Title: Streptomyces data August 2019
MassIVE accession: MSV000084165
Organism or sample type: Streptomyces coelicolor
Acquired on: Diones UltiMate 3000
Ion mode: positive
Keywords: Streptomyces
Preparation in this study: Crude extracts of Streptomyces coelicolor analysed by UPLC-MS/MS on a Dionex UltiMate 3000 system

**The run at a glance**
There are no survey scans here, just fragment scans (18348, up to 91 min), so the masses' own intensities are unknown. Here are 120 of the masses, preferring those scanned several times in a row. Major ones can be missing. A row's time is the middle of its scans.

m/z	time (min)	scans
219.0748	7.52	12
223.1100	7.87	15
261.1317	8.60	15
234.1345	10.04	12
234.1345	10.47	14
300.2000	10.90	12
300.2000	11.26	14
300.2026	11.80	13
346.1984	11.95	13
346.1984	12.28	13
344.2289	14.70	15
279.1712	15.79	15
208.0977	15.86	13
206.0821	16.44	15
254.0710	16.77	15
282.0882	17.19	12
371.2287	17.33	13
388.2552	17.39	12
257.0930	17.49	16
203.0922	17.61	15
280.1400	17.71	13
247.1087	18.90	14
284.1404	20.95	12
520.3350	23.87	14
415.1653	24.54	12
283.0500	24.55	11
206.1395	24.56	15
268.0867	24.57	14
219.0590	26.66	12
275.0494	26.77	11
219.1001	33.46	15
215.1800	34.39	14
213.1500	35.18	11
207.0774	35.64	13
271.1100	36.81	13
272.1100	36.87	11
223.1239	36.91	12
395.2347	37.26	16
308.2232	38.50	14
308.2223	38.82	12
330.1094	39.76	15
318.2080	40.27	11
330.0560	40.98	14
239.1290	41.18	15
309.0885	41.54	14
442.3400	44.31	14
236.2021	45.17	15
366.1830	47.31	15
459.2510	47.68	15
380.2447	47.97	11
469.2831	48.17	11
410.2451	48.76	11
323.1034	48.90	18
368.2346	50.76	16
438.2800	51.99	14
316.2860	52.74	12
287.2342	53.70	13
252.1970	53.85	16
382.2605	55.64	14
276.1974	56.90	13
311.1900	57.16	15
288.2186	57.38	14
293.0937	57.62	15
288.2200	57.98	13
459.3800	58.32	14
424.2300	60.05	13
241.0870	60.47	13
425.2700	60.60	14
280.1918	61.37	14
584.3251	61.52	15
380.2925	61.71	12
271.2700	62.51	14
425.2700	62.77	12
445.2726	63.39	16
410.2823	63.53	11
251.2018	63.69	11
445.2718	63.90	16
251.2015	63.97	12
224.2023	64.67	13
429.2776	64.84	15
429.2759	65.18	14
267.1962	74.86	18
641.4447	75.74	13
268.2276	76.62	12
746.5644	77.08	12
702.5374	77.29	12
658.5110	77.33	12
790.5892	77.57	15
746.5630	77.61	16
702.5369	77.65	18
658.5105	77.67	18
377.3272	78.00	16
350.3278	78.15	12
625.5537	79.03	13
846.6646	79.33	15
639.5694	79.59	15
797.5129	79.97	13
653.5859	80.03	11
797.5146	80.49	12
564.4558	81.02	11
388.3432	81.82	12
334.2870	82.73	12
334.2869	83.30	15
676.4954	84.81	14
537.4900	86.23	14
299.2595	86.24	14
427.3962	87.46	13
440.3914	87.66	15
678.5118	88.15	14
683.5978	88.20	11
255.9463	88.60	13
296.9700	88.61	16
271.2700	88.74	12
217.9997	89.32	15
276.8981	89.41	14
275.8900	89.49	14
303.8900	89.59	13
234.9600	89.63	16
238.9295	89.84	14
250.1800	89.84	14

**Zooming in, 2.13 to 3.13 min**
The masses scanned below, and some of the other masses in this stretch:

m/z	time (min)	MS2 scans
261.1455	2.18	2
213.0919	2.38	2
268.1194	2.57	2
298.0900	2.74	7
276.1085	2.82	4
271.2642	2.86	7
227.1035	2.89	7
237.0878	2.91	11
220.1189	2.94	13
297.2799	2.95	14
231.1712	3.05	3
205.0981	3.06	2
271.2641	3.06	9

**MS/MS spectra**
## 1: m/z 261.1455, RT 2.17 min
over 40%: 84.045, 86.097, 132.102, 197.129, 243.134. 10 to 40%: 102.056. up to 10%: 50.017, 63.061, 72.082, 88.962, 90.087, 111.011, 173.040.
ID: Likely formula C11H20N2O5 ([M+H]+, ion C11H21N2O5+). Confidence 0.97. Likely class: Carboxylic acids and derivatives.
Candidates for C11H20N2O5 [M+H]+, with the chance of each:
- Glu-Leu, CC(C)CC(NC(=O)C(N)CCC(=O)O)C(=O)O (0.50)
- glutamylisoleucine, CCC(C)C(NC(=O)C(N)CCC(=O)O)C(=O)O (0.04)
- something else (0.46)
Fragment ions:
- 197.129 C10H17N2O2+ (CH2O2 + H2O lost)
- 132.102 C6H14NO2+
- 102.056 C4H8NO2+
- 86.097 C5H12N+
- 84.045 C4H6NO+
- 72.082 C4H10N+

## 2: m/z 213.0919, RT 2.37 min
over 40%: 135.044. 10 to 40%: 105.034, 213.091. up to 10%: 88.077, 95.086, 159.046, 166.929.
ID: The ion is C14H13O2+. Confidence 0.98. Likely class: Benzene and substituted derivatives.
Fragment ions:
- 213.091 precursor
- 135.044 C8H7O2+ (C6H6 lost)
- 105.034 C7H5O+

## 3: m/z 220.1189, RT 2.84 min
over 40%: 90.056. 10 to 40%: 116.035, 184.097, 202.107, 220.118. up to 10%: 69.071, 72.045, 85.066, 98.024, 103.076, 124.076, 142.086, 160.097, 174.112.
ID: C9H17NO5, seen as [M+H]+. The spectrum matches pantothenic acid, C(C)(C)(CO)C(O)C(=O)NCCC(=O)O (MSI level 2). (Organic oxygen compounds > Organooxygen compounds).
Fragment ions:
- 220.118 precursor
- 184.097 C9H14NO3+ (2 H2O lost)
- 160.097 C7H14NO3+ (C2H4O2 lost)
- 142.086 C7H12NO2+ (C2H6O3 lost)
- 124.076 C7H10NO+
- 116.035 C4H6NO3+
- 103.076 C5H11O2+
- 98.024 C4H4NO2+
- 90.056 C3H8NO2+
- 85.066 C5H9O+
- 72.045 C3H6NO+
- 69.071 C5H9+

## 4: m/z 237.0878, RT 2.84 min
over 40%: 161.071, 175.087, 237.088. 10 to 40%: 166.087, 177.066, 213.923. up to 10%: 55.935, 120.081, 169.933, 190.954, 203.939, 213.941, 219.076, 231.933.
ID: The ion is C11H13N2O4+. Confidence 0.92.
Fragment ions:
- 237.088 precursor
- 177.066 C9H9N2O2+ (C2H4O2 lost)
- 175.087 C10H11N2O+ (CH2O3 lost)
- 166.087 C9H12NO2+ (C2HNO2 lost)
- 161.071 C9H9N2O+ (C2H4O3 lost)
- 120.081 C8H10N+

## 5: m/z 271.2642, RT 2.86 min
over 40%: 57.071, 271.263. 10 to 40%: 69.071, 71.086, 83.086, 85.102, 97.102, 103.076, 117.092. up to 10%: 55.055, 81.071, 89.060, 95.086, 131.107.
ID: Likely formula C17H34O2 ([M+H]+, ion C17H35O2+). Confidence 0.99. Likely class: Fatty Acyls.
Candidates for C17H34O2 [M+H]+, with the chance of each:
- Methyl hexadecanoate, CCCCCCCCCCCCCCCC(=O)OC (0.38)
- something else (0.62)
Fragment ions:
- 271.263 precursor
- 131.107 C7H15O2+
- 117.092 C6H13O2+
- 103.076 C5H11O2+
- 97.102 C7H13+
- 95.086 C7H11+
- 85.102 C6H13+
- 83.086 C6H11+
- 81.071 C6H9+
- 71.086 C5H11+
- 69.071 C5H9+
- 57.071 C4H9+
- 55.055 C4H7+

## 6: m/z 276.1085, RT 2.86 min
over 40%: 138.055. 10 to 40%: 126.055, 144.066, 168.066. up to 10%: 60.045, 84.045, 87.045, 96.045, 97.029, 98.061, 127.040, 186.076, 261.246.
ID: The ion is C11H18NO7+. Confidence 1.00. Likely class: Organooxygen compounds.
Fragment ions:
- 168.066 C8H10NO3+
- 144.066 C6H10NO3+
- 138.055 C7H8NO2+
- 126.055 C6H8NO2+
- 98.061 C5H8NO+

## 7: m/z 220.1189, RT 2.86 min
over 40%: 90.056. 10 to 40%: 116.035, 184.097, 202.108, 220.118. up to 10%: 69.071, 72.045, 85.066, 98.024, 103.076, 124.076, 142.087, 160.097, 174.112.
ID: Neutral formula C9H17NO5 ([M+H]+); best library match pantothenic acid, SMILES CC(C)(CO)C(O)C(=O)NCCC(=O)O.
Fragment ions:
- 220.118 precursor
- 202.108 C9H16NO4+ (H2O lost)
- 184.097 C9H14NO3+ (2 H2O lost)
- 160.097 C7H14NO3+ (C2H4O2 lost)
- 142.087 C7H12NO2+ (C2H6O3 lost)
- 124.076 C7H10NO+
- 116.035 C4H6NO3+
- 103.076 C5H11O2+
- 98.024 C4H4NO2+
- 90.056 C3H8NO2+
- 85.066 C5H9O+
- 72.045 C3H6NO+
- 69.071 C5H9+

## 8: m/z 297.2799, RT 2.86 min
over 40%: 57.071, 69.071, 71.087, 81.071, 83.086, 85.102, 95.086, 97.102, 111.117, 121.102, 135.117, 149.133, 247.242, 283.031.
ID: The ion is C19H37O2+. Confidence 1.00. Likely class: Fatty Acyls.
Fragment ions:
- 149.133 C11H17+
- 135.117 C10H15+
- 121.102 C9H13+
- 111.117 C8H15+
- 97.102 C7H13+
- 95.086 C7H11+
- 85.102 C6H13+
- 83.086 C6H11+
- 81.071 C6H9+
- 71.087 C5H11+
- 69.071 C5H9+
- 57.071 C4H9+

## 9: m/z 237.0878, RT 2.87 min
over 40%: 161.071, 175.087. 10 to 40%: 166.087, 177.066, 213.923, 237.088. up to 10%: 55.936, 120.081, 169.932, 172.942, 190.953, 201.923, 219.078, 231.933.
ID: The ion is C11H13N2O4+. Confidence 0.92.
Fragment ions:
- 237.088 precursor
- 219.078 C11H11N2O3+ (H2O lost)
- 175.087 C10H11N2O+ (CH2O3 lost)
- 166.087 C9H12NO2+ (C2HNO2 lost)
- 161.071 C9H9N2O+ (C2H4O3 lost)
- 120.081 C8H10N+

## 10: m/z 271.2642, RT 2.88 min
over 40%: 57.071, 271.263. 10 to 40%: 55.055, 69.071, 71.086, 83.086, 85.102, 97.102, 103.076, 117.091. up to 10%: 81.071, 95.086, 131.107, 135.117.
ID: Likely formula C17H34O2 ([M+H]+, ion C17H35O2+). Confidence 0.99. Likely class: Fatty Acyls.
Candidates for C17H34O2 [M+H]+, with the chance of each:
- Methyl hexadecanoate, CCCCCCCCCCCCCCCC(=O)OC (0.38)
- something else (0.62)
Fragment ions:
- 271.263 precursor
- 135.117 C10H15+
- 131.107 C7H15O2+
- 117.091 C6H13O2+
- 103.076 C5H11O2+
- 97.102 C7H13+
- 95.086 C7H11+
- 85.102 C6H13+
- 83.086 C6H11+
- 81.071 C6H9+
- 71.086 C5H11+
- 69.071 C5H9+
- 57.071 C4H9+
- 55.055 C4H7+

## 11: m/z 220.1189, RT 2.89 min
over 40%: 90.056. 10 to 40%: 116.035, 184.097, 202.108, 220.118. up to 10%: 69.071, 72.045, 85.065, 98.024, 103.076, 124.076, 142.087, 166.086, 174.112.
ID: [M+H]+ of pantothenic acid (C9H17NO5); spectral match. CC(C)(CO)C(O)C(=O)NCCC(=O)O. (Organooxygen compounds).
Fragment ions:
- 220.118 precursor
- 184.097 C9H14NO3+ (2 H2O lost)
- 166.086 C9H12NO2+ (3 H2O lost)
- 142.087 C7H12NO2+ (C2H6O3 lost)
- 124.076 C7H10NO+
- 116.035 C4H6NO3+
- 103.076 C5H11O2+
- 98.024 C4H4NO2+
- 90.056 C3H8NO2+
- 85.065 C5H9O+
- 72.045 C3H6NO+
- 69.071 C5H9+

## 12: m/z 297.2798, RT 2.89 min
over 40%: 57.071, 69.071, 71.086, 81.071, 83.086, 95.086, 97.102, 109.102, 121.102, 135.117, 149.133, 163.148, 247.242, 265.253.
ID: The ion is C19H37O2+. Confidence 1.00. Likely class: Fatty Acyls.
Fragment ions:
- 265.253 C18H33O+ (CH4O lost)
- 163.148 C12H19+
- 149.133 C11H17+
- 135.117 C10H15+
- 121.102 C9H13+
- 109.102 C8H13+
- 97.102 C7H13+
- 95.086 C7H11+
- 83.086 C6H11+
- 81.071 C6H9+
- 71.086 C5H11+
- 69.071 C5H9+
- 57.071 C4H9+

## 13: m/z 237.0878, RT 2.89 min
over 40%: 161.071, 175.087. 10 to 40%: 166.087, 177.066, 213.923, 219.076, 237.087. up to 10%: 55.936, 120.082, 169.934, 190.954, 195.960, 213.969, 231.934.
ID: The ion is C11H13N2O4+. Confidence 0.92.
Fragment ions:
- 237.087 precursor
- 177.066 C9H9N2O2+ (C2H4O2 lost)
- 175.087 C10H11N2O+ (CH2O3 lost)
- 166.087 C9H12NO2+ (C2HNO2 lost)
- 161.071 C9H9N2O+ (C2H4O3 lost)
- 120.082 C8H10N+

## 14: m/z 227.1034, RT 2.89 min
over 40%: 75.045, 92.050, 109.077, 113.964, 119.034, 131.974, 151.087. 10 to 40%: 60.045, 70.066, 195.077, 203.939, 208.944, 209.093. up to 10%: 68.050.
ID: Ion formula probably C10H15N2O4+. Confidence 0.87.
Fragment ions:
- 209.093 C10H13N2O3+ (H2O lost)
- 195.077 C9H11N2O3+ (CH4O lost)
- 151.087 C8H11N2O+ (C2H4O3 lost)
- 119.034 C4H7O4+
- 109.077 C6H9N2+
- 92.050 C6H6N+
- 75.045 C3H7O2+
- 70.066 C4H8N+
- 68.050 C4H6N+
- 60.045 C2H6NO+

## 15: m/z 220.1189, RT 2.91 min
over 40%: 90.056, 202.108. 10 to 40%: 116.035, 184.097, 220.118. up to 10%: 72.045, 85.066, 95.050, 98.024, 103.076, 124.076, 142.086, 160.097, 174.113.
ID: [M+H]+, C9H17NO5, CC(C)(CO)C(O)C(=O)NCCC(=O)O, pantothenic acid [level 2].
Fragment ions:
- 220.118 precursor
- 202.108 C9H16NO4+ (H2O lost)
- 184.097 C9H14NO3+ (2 H2O lost)
- 174.113 C8H16NO3+ (CH2O2 lost)
- 142.086 C7H12NO2+ (C2H6O3 lost)
- 124.076 C7H10NO+
- 116.035 C4H6NO3+
- 103.076 C5H11O2+
- 98.024 C4H4NO2+
- 95.050 C6H7O+
- 90.056 C3H8NO2+
- 85.066 C5H9O+
- 72.045 C3H6NO+

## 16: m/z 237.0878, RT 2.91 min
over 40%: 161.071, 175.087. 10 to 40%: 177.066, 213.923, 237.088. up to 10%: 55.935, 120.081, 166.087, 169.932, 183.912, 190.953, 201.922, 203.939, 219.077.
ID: The ion is C11H13N2O4+. Confidence 0.92.
Fragment ions:
- 237.088 precursor
- 219.077 C11H11N2O3+ (H2O lost)
- 177.066 C9H9N2O2+ (C2H4O2 lost)
- 175.087 C10H11N2O+ (CH2O3 lost)
- 166.087 C9H12NO2+ (C2HNO2 lost)
- 161.071 C9H9N2O+ (C2H4O3 lost)
- 120.081 C8H10N+

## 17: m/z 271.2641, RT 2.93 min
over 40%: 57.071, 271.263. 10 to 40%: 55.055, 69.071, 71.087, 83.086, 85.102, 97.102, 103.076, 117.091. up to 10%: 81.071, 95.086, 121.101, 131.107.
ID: Likely formula C17H34O2 ([M+H]+, ion C17H35O2+). Confidence 0.99.
Candidates for C17H34O2 [M+H]+, with the chance of each:
- Methyl hexadecanoate, CCCCCCCCCCCCCCCC(=O)OC (0.38)
- something else (0.62)
Fragment ions:
- 271.263 precursor
- 131.107 C7H15O2+
- 121.101 C9H13+
- 117.091 C6H13O2+
- 103.076 C5H11O2+
- 97.102 C7H13+
- 95.086 C7H11+
- 85.102 C6H13+
- 83.086 C6H11+
- 81.071 C6H9+
- 71.087 C5H11+
- 69.071 C5H9+
- 57.071 C4H9+
- 55.055 C4H7+

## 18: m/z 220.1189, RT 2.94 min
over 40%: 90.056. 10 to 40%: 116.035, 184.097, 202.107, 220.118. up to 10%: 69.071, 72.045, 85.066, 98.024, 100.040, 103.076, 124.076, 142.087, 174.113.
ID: Putatively pantothenic acid (C9H17NO5, [M+H]+): CC(C)(CO)C(O)C(=O)NCCC(=O)O Isomers are not excluded.
Fragment ions:
- 220.118 precursor
- 184.097 C9H14NO3+ (2 H2O lost)
- 174.113 C8H16NO3+ (CH2O2 lost)
- 142.087 C7H12NO2+ (C2H6O3 lost)
- 124.076 C7H10NO+
- 116.035 C4H6NO3+
- 103.076 C5H11O2+
- 100.040 C4H6NO2+
- 98.024 C4H4NO2+
- 90.056 C3H8NO2+
- 85.066 C5H9O+
- 72.045 C3H6NO+
- 69.071 C5H9+

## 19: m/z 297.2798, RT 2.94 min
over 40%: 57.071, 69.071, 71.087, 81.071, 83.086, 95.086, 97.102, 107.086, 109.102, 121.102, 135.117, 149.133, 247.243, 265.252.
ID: The ion is C19H37O2+. Confidence 1.00.
Fragment ions:
- 247.243 C18H31+
- 149.133 C11H17+
- 135.117 C10H15+
- 121.102 C9H13+
- 109.102 C8H13+
- 107.086 C8H11+
- 97.102 C7H13+
- 95.086 C7H11+
- 83.086 C6H11+
- 81.071 C6H9+
- 71.087 C5H11+
- 69.071 C5H9+
- 57.071 C4H9+

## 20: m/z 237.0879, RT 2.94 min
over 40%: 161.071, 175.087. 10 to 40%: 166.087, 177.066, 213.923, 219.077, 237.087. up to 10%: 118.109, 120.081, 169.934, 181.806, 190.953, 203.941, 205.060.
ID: The ion is C11H13N2O4+. Confidence 0.92.
Fragment ions:
- 237.087 precursor
- 219.077 C11H11N2O3+ (H2O lost)
- 177.066 C9H9N2O2+ (C2H4O2 lost)
- 175.087 C10H11N2O+ (CH2O3 lost)
- 166.087 C9H12NO2+ (C2HNO2 lost)
- 161.071 C9H9N2O+ (C2H4O3 lost)

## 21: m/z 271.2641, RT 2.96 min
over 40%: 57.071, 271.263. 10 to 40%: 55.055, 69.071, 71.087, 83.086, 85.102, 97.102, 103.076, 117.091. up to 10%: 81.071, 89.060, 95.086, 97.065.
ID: Likely formula C17H34O2 ([M+H]+, ion C17H35O2+). Confidence 0.99. Likely class: Fatty Acyls.
Candidates for C17H34O2 [M+H]+, with the chance of each:
- Methyl hexadecanoate, CCCCCCCCCCCCCCCC(=O)OC (0.38)
- something else (0.62)
Fragment ions:
- 271.263 precursor
- 117.091 C6H13O2+
- 103.076 C5H11O2+
- 97.102 C7H13+
- 97.065 C6H9O+
- 95.086 C7H11+
- 85.102 C6H13+
- 83.086 C6H11+
- 81.071 C6H9+
- 71.087 C5H11+
- 69.071 C5H9+
- 57.071 C4H9+
- 55.055 C4H7+

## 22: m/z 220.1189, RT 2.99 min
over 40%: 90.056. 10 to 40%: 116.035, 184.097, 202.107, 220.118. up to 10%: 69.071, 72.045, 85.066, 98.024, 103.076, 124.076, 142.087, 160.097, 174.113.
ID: pantothenic acid, C9H17NO5, [M+H]+, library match (level 2). SMILES CC(C)(CO)C(O)C(=O)NCCC(=O)O Isomers are not excluded.
Fragment ions:
- 220.118 precursor
- 184.097 C9H14NO3+ (2 H2O lost)
- 174.113 C8H16NO3+ (CH2O2 lost)
- 160.097 C7H14NO3+ (C2H4O2 lost)
- 142.087 C7H12NO2+ (C2H6O3 lost)
- 124.076 C7H10NO+
- 116.035 C4H6NO3+
- 103.076 C5H11O2+
- 98.024 C4H4NO2+
- 90.056 C3H8NO2+
- 85.066 C5H9O+
- 72.045 C3H6NO+
- 69.071 C5H9+

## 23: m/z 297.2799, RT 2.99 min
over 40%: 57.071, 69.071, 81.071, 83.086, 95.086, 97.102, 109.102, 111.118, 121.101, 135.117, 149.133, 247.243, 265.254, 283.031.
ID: The ion is C19H37O2+. Confidence 1.00. Likely class: Fatty Acyls.
Fragment ions:
- 265.254 C18H33O+ (CH4O lost)
- 247.243 C18H31+
- 149.133 C11H17+
- 135.117 C10H15+
- 121.101 C9H13+
- 111.118 C8H15+
- 109.102 C8H13+
- 97.102 C7H13+
- 95.086 C7H11+
- 83.086 C6H11+
- 81.071 C6H9+
- 69.071 C5H9+
- 57.071 C4H9+

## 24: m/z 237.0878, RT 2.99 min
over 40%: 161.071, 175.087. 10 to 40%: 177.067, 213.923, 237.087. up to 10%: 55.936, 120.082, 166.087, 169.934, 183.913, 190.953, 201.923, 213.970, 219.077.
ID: The ion is C11H13N2O4+. Confidence 0.92.
Fragment ions:
- 237.087 precursor
- 219.077 C11H11N2O3+ (H2O lost)
- 177.067 C9H9N2O2+ (C2H4O2 lost)
- 175.087 C10H11N2O+ (CH2O3 lost)
- 166.087 C9H12NO2+ (C2HNO2 lost)
- 161.071 C9H9N2O+ (C2H4O3 lost)

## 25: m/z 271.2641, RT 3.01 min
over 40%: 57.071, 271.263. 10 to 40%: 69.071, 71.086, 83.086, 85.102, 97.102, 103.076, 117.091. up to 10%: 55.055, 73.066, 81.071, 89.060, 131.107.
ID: Likely formula C17H34O2 ([M+H]+, ion C17H35O2+). Confidence 0.99. Likely class: Fatty Acyls.
Candidates for C17H34O2 [M+H]+, with the chance of each:
- Methyl hexadecanoate, CCCCCCCCCCCCCCCC(=O)OC (0.38)
- something else (0.62)
Fragment ions:
- 271.263 precursor
- 131.107 C7H15O2+
- 117.091 C6H13O2+
- 103.076 C5H11O2+
- 97.102 C7H13+
- 85.102 C6H13+
- 83.086 C6H11+
- 81.071 C6H9+
- 73.066 C4H9O+
- 71.086 C5H11+
- 69.071 C5H9+
- 57.071 C4H9+
- 55.055 C4H7+

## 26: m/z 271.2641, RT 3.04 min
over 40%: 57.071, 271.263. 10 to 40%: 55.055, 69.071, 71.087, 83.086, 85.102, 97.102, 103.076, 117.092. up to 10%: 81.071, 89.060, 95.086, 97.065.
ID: Likely formula C17H34O2 ([M+H]+, ion C17H35O2+). Confidence 0.99. Likely class: Fatty Acyls.
Candidates for C17H34O2 [M+H]+, with the chance of each:
- Methyl hexadecanoate, CCCCCCCCCCCCCCCC(=O)OC (0.38)
- something else (0.62)
Fragment ions:
- 271.263 precursor
- 117.092 C6H13O2+
- 103.076 C5H11O2+
- 97.102 C7H13+
- 97.065 C6H9O+
- 95.086 C7H11+
- 85.102 C6H13+
- 83.086 C6H11+
- 81.071 C6H9+
- 71.087 C5H11+
- 69.071 C5H9+
- 57.071 C4H9+
- 55.055 C4H7+

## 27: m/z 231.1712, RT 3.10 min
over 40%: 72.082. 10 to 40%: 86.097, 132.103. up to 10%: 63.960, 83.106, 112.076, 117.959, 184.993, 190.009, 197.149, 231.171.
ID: Likely formula C11H22N2O3 ([M+H]+, ion C11H23N2O3+). Confidence 0.98. Likely class: Carboxylic acids and derivatives.
Candidates for C11H22N2O3 [M+H]+, with the chance of each:
- Valylleucine, CC(C)CC(NC(=O)C(N)C(C)C)C(=O)O (0.08)
- ValylIsoleucine, CCC(C)C(NC(=O)C(N)C(C)C)C(=O)O (0.05)
- something else (0.87)
Fragment ions:
- 231.171 precursor
- 132.103 C6H14NO2+ (C5H9NO lost)
- 86.097 C5H12N+
- 72.082 C4H10N+

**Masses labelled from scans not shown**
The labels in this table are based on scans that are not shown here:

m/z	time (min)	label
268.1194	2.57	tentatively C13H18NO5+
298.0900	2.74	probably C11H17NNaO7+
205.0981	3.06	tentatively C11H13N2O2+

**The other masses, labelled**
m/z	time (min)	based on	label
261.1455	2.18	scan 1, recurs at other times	probably C11H20N2O5 [M+H]+ (perhaps background, or a peak's tail)
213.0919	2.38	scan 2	C14H13O2+
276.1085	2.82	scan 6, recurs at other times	C11H18NO7+ (perhaps background, or a peak's tail)
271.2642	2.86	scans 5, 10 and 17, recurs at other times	probably C17H34O2 [M+H]+ (perhaps background, or a peak's tail)
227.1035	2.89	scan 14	tentatively C10H15N2O4+
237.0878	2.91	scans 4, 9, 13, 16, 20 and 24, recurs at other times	C11H13N2O4+ (perhaps background, or a peak's tail)
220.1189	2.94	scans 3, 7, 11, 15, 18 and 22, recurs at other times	putatively pantothenic acid, C9H17NO5 [M+H]+ (perhaps background, or a peak's tail)
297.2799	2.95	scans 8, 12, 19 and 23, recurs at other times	C19H37O2+ (perhaps background, or a peak's tail)
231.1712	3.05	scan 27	probably C11H22N2O3 [M+H]+
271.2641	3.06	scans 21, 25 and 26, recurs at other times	probably C17H34O2 [M+H]+ (perhaps background, or a peak's tail)